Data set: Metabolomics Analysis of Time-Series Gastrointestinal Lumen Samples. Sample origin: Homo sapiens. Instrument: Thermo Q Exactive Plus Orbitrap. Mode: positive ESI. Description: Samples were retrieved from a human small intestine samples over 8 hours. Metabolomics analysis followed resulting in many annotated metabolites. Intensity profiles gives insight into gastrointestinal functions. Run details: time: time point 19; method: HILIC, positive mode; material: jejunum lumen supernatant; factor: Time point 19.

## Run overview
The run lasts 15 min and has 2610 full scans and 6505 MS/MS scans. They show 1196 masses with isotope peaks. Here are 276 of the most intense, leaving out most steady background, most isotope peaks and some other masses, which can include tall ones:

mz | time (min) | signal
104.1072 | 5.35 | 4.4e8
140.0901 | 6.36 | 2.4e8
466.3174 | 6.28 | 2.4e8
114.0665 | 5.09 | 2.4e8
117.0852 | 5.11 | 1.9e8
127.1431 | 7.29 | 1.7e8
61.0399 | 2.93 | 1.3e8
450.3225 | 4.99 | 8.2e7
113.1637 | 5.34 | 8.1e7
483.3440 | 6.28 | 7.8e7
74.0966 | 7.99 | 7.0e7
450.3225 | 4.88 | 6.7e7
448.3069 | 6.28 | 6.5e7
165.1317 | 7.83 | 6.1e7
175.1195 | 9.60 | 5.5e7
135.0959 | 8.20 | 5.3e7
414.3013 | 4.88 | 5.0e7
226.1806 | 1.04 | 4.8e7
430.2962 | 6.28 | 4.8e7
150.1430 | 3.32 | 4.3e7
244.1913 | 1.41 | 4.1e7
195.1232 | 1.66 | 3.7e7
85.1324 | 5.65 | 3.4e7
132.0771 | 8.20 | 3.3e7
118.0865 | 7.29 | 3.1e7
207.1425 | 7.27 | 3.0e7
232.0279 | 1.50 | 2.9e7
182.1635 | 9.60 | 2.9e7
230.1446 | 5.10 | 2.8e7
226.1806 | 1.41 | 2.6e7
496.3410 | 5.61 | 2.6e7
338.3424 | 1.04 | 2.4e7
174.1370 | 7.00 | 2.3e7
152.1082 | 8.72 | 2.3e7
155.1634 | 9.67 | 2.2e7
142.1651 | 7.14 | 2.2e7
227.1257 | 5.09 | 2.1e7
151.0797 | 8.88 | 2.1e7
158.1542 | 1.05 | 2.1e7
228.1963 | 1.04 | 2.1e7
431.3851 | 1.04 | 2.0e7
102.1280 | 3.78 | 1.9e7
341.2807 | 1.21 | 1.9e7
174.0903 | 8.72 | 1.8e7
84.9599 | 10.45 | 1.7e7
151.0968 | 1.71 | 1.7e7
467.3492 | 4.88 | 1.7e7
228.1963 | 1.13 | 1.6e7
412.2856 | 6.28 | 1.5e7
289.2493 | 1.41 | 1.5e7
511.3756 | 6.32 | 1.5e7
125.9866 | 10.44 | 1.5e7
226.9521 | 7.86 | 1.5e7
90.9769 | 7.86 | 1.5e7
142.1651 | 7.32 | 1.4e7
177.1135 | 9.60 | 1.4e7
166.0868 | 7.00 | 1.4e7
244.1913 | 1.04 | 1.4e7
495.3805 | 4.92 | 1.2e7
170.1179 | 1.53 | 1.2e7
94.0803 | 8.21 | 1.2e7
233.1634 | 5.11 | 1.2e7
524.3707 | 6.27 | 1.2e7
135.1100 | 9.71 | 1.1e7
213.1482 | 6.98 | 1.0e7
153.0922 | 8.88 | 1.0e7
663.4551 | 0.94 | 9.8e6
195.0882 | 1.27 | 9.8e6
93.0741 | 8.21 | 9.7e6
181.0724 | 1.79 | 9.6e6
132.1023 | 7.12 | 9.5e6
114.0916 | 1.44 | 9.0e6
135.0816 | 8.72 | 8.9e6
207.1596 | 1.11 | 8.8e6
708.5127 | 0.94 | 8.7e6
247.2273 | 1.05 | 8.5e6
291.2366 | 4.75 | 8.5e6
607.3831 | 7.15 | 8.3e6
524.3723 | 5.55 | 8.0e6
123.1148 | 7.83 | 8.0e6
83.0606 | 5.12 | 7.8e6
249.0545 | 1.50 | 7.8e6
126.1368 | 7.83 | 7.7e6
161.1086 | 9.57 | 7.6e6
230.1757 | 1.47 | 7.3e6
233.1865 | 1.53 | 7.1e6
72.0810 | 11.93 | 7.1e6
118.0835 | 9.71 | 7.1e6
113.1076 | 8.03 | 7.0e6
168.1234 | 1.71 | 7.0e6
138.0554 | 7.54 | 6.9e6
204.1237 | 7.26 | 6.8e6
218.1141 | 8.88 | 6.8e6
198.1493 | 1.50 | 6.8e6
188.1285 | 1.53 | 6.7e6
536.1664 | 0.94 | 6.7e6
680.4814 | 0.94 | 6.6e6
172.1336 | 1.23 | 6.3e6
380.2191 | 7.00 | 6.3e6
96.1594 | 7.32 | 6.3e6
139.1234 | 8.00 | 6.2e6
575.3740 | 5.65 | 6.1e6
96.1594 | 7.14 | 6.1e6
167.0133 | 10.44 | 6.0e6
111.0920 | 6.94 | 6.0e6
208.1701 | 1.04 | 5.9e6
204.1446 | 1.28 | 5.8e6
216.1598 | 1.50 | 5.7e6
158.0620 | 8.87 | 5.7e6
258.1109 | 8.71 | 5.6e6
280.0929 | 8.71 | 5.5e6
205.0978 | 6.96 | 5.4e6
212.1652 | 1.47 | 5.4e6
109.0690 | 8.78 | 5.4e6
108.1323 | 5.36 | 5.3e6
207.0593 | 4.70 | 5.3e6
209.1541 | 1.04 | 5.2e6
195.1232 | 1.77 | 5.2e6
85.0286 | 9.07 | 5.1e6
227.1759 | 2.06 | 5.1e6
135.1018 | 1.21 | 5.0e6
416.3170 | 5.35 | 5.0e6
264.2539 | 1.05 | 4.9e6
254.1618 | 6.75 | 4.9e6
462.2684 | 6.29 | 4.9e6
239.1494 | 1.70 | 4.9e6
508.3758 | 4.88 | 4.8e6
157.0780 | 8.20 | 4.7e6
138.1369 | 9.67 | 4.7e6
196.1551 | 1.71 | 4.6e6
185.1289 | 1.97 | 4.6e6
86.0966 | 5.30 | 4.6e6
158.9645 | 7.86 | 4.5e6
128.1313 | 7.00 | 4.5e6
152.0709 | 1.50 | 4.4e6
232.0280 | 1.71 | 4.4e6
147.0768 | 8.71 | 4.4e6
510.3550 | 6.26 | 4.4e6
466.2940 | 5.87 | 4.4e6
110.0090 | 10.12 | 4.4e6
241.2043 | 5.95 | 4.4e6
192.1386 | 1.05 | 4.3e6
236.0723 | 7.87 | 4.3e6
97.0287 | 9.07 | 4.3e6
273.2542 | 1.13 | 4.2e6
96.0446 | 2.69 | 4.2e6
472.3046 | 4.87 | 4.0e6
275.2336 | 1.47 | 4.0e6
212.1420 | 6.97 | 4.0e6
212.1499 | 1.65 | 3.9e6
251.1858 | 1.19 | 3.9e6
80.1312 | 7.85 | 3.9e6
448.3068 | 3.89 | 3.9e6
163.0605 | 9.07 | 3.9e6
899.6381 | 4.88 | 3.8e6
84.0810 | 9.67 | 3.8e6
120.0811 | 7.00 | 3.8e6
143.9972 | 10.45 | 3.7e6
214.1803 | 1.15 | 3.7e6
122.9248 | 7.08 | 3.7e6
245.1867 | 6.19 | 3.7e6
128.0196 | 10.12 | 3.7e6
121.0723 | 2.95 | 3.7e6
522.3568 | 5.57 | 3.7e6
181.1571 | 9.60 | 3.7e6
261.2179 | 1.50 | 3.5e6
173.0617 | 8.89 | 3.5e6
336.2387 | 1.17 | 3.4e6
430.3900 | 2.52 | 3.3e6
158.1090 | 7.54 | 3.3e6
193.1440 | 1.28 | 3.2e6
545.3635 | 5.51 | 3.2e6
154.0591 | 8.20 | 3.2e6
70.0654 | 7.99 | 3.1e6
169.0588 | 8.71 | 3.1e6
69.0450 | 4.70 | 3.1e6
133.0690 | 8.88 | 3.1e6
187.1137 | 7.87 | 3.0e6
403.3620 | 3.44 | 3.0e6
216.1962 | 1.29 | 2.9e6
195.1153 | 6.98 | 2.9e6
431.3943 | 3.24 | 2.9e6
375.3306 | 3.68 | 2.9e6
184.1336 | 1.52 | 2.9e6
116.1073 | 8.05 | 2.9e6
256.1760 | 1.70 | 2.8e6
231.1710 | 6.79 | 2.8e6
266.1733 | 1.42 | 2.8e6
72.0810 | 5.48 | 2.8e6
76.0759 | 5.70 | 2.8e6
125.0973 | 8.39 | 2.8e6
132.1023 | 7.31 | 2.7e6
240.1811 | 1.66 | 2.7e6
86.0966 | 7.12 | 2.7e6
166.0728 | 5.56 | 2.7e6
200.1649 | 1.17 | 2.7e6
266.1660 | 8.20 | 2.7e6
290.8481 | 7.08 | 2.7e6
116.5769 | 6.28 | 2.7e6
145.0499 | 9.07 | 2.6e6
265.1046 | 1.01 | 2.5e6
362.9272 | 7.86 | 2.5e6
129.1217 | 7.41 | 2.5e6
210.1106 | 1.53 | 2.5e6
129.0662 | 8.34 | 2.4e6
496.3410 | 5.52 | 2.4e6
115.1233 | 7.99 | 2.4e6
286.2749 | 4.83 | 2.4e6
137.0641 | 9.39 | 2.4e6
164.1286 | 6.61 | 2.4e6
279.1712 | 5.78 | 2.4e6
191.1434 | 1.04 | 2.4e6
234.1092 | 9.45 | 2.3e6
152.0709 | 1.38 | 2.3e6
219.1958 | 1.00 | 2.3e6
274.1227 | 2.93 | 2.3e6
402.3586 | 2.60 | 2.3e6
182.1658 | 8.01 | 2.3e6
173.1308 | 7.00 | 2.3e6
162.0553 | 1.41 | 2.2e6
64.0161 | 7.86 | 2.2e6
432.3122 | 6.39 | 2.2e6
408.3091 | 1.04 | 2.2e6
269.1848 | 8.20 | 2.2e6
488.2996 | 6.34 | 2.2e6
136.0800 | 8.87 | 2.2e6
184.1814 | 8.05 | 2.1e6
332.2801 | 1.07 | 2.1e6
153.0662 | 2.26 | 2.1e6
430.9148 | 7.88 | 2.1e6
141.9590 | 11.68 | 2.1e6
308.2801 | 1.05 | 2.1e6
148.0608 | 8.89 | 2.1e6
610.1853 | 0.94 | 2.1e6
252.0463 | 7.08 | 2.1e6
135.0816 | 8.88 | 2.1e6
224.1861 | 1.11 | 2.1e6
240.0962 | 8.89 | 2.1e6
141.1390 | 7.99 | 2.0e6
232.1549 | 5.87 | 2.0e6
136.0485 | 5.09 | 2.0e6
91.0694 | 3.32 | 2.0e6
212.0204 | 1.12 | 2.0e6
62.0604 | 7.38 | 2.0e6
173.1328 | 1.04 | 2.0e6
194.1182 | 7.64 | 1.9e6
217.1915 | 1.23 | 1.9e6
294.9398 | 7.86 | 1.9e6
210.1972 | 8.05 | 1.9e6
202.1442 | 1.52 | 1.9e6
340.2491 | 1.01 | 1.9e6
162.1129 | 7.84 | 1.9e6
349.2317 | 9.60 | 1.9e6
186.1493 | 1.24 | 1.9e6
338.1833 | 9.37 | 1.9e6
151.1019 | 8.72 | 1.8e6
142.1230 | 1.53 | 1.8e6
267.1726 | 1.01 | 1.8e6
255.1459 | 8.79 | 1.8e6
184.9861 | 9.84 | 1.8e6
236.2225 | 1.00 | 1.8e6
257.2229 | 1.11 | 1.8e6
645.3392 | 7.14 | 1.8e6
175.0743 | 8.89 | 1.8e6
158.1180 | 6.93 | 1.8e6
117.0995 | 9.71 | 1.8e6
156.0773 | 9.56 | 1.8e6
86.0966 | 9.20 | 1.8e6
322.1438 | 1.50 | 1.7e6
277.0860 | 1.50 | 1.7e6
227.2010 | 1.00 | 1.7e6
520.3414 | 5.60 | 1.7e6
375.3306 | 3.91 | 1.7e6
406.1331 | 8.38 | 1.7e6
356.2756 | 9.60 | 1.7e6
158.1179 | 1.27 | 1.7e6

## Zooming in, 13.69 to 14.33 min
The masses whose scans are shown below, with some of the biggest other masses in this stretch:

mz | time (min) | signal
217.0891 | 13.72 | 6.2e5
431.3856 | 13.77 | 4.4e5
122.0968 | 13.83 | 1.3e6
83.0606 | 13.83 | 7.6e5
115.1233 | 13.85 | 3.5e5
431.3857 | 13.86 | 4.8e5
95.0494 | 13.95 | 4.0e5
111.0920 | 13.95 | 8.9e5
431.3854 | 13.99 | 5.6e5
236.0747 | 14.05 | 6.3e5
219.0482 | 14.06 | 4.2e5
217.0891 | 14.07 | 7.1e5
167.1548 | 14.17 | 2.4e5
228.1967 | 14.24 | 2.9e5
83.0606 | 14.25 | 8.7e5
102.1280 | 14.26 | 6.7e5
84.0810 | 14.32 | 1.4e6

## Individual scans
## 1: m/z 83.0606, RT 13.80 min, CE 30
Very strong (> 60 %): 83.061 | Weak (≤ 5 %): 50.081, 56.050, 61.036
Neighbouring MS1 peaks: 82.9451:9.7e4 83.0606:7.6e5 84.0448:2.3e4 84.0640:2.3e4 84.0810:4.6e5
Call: Likely formula C4H6N2 ([M+H]+, ion C4H7N2+).
Peaks: 56.050 C3H6N+ loss of HCN; 83.061 C4H7N2+ (precursor)
Candidates for C4H6N2 [M+H]+, with the chance of each: Fomepizole, Cc1cn[nH]c1, p=0.41; 1-Methylimidazole, Cn1ccnc1, p=0.17; 4-methylimidazole, Cc1cnc[nH]1, p=0.06; other, p=0.36

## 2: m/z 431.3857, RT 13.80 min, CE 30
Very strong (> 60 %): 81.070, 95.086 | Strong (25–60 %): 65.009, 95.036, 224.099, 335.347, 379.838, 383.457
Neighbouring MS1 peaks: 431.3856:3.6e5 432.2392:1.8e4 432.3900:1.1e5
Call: Tentative composition C24H51N2O4+. A better scan would help confirm this.

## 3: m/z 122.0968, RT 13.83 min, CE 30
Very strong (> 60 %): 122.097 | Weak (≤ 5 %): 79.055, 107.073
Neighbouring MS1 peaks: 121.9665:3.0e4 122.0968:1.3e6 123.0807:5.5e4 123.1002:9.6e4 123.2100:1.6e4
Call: Likely formula C8H11N ([M+H]+, ion C8H12N+). Class: Pyridines and derivatives. A better scan would help confirm this.
Peaks: 79.055 C6H7+ loss of C2H5N; 107.073 C7H9N+•; 122.097 C8H12N+ (precursor)
Candidates for C8H11N [M+H]+, with the chance of each: 2,4,6-Trimethylpyridine, Cc1cc(C)nc(C)c1, p=0.45; 2,6-Xylidine, Cc1cccc(C)c1N, p=0.05; 2-ethyl-6-methylpyridine, CCc1cccc(C)n1, p=0.04; other, p=0.46

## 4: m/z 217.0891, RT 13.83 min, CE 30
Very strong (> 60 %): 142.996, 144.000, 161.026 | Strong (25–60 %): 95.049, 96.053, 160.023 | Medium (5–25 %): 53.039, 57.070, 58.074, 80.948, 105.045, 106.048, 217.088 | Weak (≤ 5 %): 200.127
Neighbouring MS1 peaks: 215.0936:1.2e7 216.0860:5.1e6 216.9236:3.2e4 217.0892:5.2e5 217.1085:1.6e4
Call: Losses from the precursor: C4H8 to 161.026. By mass alone: 95.049 C6H7O+, 57.070 C4H9+, 53.039 C4H5+. No confident formula. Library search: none.

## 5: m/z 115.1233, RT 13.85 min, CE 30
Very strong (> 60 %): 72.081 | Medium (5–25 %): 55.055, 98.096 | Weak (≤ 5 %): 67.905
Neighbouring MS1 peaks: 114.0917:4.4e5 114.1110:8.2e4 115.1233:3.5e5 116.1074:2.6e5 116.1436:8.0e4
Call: Likely formula C6H14N2 ([M+H]+, ion C6H15N2+).
Peaks: 55.055 C4H7+ loss of C2H8N2; 72.081 C4H10N+ loss of C2H5N; 98.096 C6H12N+ loss of NH3

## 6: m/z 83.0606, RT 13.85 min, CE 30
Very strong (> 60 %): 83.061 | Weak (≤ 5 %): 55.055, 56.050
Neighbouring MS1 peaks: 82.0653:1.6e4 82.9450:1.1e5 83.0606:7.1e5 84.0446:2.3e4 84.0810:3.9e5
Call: Likely formula C4H6N2 ([M+H]+, ion C4H7N2+). Class: Azoles. A better scan would help confirm this.
Peaks: 56.050 C3H6N+ loss of HCN; 83.061 C4H7N2+ (precursor)
Candidates for C4H6N2 [M+H]+, with the chance of each: Fomepizole, Cc1cn[nH]c1, p=0.47; 4-methylimidazole, Cc1cnc[nH]1, p=0.05; N-methylpyrazole, Cn1cccn1, p=0.03; other, p=0.45

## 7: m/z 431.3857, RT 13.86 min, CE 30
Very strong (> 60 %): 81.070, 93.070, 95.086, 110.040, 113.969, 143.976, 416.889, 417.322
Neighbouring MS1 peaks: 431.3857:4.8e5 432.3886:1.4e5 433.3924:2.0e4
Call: Tentative composition C24H51N2O4+. A better scan would help confirm this. Much of the strong signal is not assigned to this ion.

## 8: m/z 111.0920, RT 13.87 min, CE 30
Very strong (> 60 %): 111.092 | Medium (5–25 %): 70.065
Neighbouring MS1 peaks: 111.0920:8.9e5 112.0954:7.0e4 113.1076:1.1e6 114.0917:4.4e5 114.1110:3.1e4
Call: The ion is C6H11N2+. A better scan would help confirm this.
Peaks: 70.065 C4H8N+ loss of C2H3N; 111.092 C6H11N2+ (precursor)

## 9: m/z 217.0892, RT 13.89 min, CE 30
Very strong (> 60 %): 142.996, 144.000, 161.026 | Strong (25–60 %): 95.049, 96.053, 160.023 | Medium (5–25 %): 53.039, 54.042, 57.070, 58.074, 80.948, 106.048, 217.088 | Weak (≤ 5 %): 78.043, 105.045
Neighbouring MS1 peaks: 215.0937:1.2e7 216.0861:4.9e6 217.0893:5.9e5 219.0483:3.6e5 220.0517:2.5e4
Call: Losses from the precursor: C4H8 to 161.026. By mass alone: 95.049 C6H7O+, 57.070 C4H9+, 53.039 C4H5+. No confident formula. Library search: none.

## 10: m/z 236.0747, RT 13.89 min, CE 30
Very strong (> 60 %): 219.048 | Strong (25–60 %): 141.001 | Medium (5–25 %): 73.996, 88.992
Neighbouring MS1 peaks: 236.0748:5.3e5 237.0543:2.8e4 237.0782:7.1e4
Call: Tentative composition C12H14NO2S+.
Peaks: 141.001 C6H5O2S+ loss of C6H9N; 219.048 C12H11O2S+ loss of NH3

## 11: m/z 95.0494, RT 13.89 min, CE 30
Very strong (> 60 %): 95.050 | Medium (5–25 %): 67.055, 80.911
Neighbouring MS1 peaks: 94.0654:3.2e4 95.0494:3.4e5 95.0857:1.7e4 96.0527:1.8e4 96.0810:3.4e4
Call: Tentative composition C6H7O+. A better scan would help confirm this.

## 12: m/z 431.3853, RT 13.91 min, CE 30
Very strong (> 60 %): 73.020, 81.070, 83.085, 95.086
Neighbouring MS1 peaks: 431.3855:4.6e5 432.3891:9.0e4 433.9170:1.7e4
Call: Tentative composition C24H51N2O4+. A better scan would help confirm this.
Peaks: 81.070 C6H9+; 83.085 C6H11+; 95.086 C7H11+

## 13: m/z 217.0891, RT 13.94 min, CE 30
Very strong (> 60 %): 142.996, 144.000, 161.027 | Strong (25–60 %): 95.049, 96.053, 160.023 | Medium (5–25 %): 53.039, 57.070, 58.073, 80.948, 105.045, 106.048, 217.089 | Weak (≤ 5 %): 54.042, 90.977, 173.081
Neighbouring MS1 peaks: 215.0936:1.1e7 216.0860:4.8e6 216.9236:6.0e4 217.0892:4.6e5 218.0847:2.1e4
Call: Losses from the precursor: C4H8 to 161.027. By mass alone: 95.049 C6H7O+, 57.070 C4H9+, 53.039 C4H5+. No confident formula. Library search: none.

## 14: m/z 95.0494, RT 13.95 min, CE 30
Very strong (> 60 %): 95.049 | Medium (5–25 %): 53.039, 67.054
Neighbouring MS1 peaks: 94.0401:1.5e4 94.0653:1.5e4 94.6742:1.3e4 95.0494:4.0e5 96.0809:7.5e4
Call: Likely formula C6H6O ([M+H]+, ion C6H7O+).
Peaks: 53.039 C4H5+ loss of C2H2O; 67.054 C5H7+ loss of CO; 95.049 C6H7O+ (precursor)
Candidates for C6H6O [M+H]+, with the chance of each: Phenol, Oc1ccccc1, p=0.41; bicyclo[2.2.0]hex-5-en-2-one, O=C1CC2C=CC12, p=0.04; other, p=0.55

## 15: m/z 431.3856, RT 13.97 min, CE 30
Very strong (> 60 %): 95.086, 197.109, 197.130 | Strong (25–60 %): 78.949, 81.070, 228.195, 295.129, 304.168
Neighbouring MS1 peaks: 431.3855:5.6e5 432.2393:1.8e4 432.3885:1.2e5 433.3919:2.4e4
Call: Tentative composition C24H51N2O4+. A better scan would help confirm this. Much of the strong signal is not assigned to this ion.

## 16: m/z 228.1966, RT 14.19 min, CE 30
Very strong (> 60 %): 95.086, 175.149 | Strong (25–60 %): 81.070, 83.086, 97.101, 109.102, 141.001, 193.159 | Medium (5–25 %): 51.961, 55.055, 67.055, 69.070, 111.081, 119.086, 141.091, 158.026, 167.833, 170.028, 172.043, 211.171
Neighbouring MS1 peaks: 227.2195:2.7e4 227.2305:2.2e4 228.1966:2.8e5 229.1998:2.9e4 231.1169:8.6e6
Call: The ion is C13H26NO2+.
Peaks: 55.055 C4H7+ loss of C9H19NO2; 67.055 C5H7+ loss of C8H19NO2; 69.070 C5H9+ loss of C8H17NO2; 81.070 C6H9+ loss of C7H17NO2; 83.086 C6H11+ loss of C7H15NO2; 95.086 C7H11+ loss of C6H15NO2; 97.101 C7H13+ loss of C6H13NO2; 109.102 C8H13+ loss of C5H13NO2; 111.081 C7H11O+ loss of C6H15NO; 119.086 C9H11+; 141.091 C8H13O2+ loss of C5H13N; 175.149 C13H19+ loss of 2 H2O + NH3; 193.159 C13H21O+ loss of H2O + NH3

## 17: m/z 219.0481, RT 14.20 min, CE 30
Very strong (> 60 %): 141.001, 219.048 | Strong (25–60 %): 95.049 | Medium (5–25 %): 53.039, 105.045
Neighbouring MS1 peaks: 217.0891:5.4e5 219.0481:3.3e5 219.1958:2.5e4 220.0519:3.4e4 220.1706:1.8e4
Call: The ion is C12H11O2S+. Class: Benzene and substituted derivatives.
Peaks: 53.039 C4H5+ loss of C8H6O2S; 95.049 C6H7O+ loss of C6H4OS; 141.001 C6H5O2S+ loss of C6H6; 219.048 C12H11O2S+ (precursor)

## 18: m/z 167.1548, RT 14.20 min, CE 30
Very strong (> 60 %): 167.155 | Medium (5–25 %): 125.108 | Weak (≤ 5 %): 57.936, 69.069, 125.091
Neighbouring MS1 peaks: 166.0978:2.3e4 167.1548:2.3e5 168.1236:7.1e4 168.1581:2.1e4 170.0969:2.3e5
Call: The ion is C10H19N2+.
Peaks: 69.069 C5H9+ loss of C5H10N2; 125.108 C7H13N2+ loss of C3H6; 167.155 C10H19N2+ (precursor)

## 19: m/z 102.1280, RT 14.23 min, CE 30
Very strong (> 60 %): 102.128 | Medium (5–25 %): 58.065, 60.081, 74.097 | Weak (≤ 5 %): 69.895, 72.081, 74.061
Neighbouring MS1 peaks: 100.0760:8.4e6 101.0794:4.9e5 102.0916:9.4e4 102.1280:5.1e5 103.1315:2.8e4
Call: The ion is C6H16N+. Class: Organonitrogen compounds.
Peaks: 58.065 C3H8N+ loss of C3H8; 60.081 C3H10N+ loss of C3H6; 72.081 C4H10N+ loss of C2H6; 74.097 C4H12N+ loss of C2H4; 102.128 C6H16N+ (precursor)

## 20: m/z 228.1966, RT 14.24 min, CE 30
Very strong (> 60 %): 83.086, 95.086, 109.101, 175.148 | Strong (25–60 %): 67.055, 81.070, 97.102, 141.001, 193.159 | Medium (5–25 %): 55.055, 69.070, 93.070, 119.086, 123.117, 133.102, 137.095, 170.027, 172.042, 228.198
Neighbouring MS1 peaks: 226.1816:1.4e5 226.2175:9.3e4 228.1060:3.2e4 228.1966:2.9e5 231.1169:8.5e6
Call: The ion is C13H26NO2+.
Peaks: 55.055 C4H7+ loss of C9H19NO2; 67.055 C5H7+ loss of C8H19NO2; 69.070 C5H9+ loss of C8H17NO2; 81.070 C6H9+ loss of C7H17NO2; 83.086 C6H11+ loss of C7H15NO2; 93.070 C7H9+; 95.086 C7H11+ loss of C6H15NO2; 97.102 C7H13+ loss of C6H13NO2; 109.101 C8H13+ loss of C5H13NO2; 119.086 C9H11+; 123.117 C9H15+ loss of C4H11NO2; 133.102 C10H13+; 175.148 C13H19+ loss of 2 H2O + NH3; 193.159 C13H21O+ loss of H2O + NH3; 228.198 C13H26NO2+ (precursor)

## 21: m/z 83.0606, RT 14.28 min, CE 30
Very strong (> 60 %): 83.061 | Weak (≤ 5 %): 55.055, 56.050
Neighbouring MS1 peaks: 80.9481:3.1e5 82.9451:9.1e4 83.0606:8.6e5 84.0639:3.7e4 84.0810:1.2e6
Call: Likely formula C4H6N2 ([M+H]+, ion C4H7N2+).
Peaks: 56.050 C3H6N+ loss of HCN; 83.061 C4H7N2+ (precursor)
Candidates for C4H6N2 [M+H]+, with the chance of each: Fomepizole, Cc1cn[nH]c1, p=0.35; 4-methylimidazole, Cc1cnc[nH]1, p=0.05; N-methylpyrazole, Cn1cccn1, p=0.04; 5-methyl-1H-pyrazole, Cc1ccn[nH]1, p=0.03; 1-Methylimidazole, Cn1ccnc1, p=0.03; other, p=0.50

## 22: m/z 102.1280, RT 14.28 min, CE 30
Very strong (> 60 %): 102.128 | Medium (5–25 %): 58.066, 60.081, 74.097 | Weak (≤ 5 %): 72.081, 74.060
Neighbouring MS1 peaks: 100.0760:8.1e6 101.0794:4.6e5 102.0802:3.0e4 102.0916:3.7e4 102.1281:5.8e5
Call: The ion is C6H16N+. Class: Organonitrogen compounds.
Peaks: 58.066 C3H8N+ loss of C3H8; 60.081 C3H10N+ loss of C3H6; 72.081 C4H10N+ loss of C2H6; 74.097 C4H12N+ loss of C2H4; 102.128 C6H16N+ (precursor)

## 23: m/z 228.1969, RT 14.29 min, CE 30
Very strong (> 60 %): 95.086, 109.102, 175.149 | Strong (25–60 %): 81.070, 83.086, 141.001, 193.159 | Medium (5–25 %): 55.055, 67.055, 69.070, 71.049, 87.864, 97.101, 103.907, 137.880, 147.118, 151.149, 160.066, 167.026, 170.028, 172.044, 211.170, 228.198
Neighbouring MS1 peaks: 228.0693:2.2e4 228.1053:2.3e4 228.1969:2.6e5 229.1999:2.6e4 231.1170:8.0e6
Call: The ion is C13H26NO2+.
Peaks: 55.055 C4H7+ loss of C9H19NO2; 67.055 C5H7+ loss of C8H19NO2; 69.070 C5H9+ loss of C8H17NO2; 71.049 C4H7O+ loss of C9H19NO; 81.070 C6H9+ loss of C7H17NO2; 83.086 C6H11+ loss of C7H15NO2; 95.086 C7H11+ loss of C6H15NO2; 97.101 C7H13+ loss of C6H13NO2; 109.102 C8H13+ loss of C5H13NO2; 147.118 C11H15+; 151.149 C11H19+ loss of C2H7NO2; 175.149 C13H19+ loss of 2 H2O + NH3; 193.159 C13H21O+ loss of H2O + NH3; 211.170 C13H23O2+ loss of NH3; 228.198 C13H26NO2+ (precursor)

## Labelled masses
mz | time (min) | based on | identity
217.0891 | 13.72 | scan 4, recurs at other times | unlabelled (perhaps background, or a peak's tail)
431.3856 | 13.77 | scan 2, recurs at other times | tentatively C24H51N2O4+ (perhaps background, or a peak's tail)
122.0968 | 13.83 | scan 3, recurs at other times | probably C8H11N [M+H]+ (perhaps background, or a peak's tail)
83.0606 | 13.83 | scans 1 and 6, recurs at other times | probably C4H6N2 [M+H]+ (perhaps background, or a peak's tail)
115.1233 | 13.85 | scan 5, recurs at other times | probably C6H14N2 [M+H]+ (perhaps background, or a peak's tail)
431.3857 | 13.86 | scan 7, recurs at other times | tentatively C24H51N2O4+ (the spectrum may be mixed) (perhaps background, or a peak's tail)
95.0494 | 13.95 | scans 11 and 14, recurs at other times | probably C6H6O [M+H]+ (perhaps background, or a peak's tail)
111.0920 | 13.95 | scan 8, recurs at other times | probably C6H11N2+ (perhaps background, or a peak's tail)
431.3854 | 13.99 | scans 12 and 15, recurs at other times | tentatively C24H51N2O4+ (perhaps background, or a peak's tail)
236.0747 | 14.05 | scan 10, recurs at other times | tentatively C12H14NO2S+ (perhaps background, or a peak's tail)
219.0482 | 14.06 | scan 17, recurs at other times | C12H11O2S+ (perhaps background, or a peak's tail)
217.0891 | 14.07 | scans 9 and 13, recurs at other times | unlabelled (perhaps background, or a peak's tail)
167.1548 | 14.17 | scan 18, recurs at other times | C10H19N2+ (perhaps background, or a peak's tail)
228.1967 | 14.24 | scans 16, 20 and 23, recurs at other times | C13H26NO2+ (perhaps background, or a peak's tail)
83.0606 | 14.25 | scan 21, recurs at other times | probably C4H6N2 [M+H]+ (perhaps background, or a peak's tail)
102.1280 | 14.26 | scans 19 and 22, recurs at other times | C6H16N+ (perhaps background, or a peak's tail)
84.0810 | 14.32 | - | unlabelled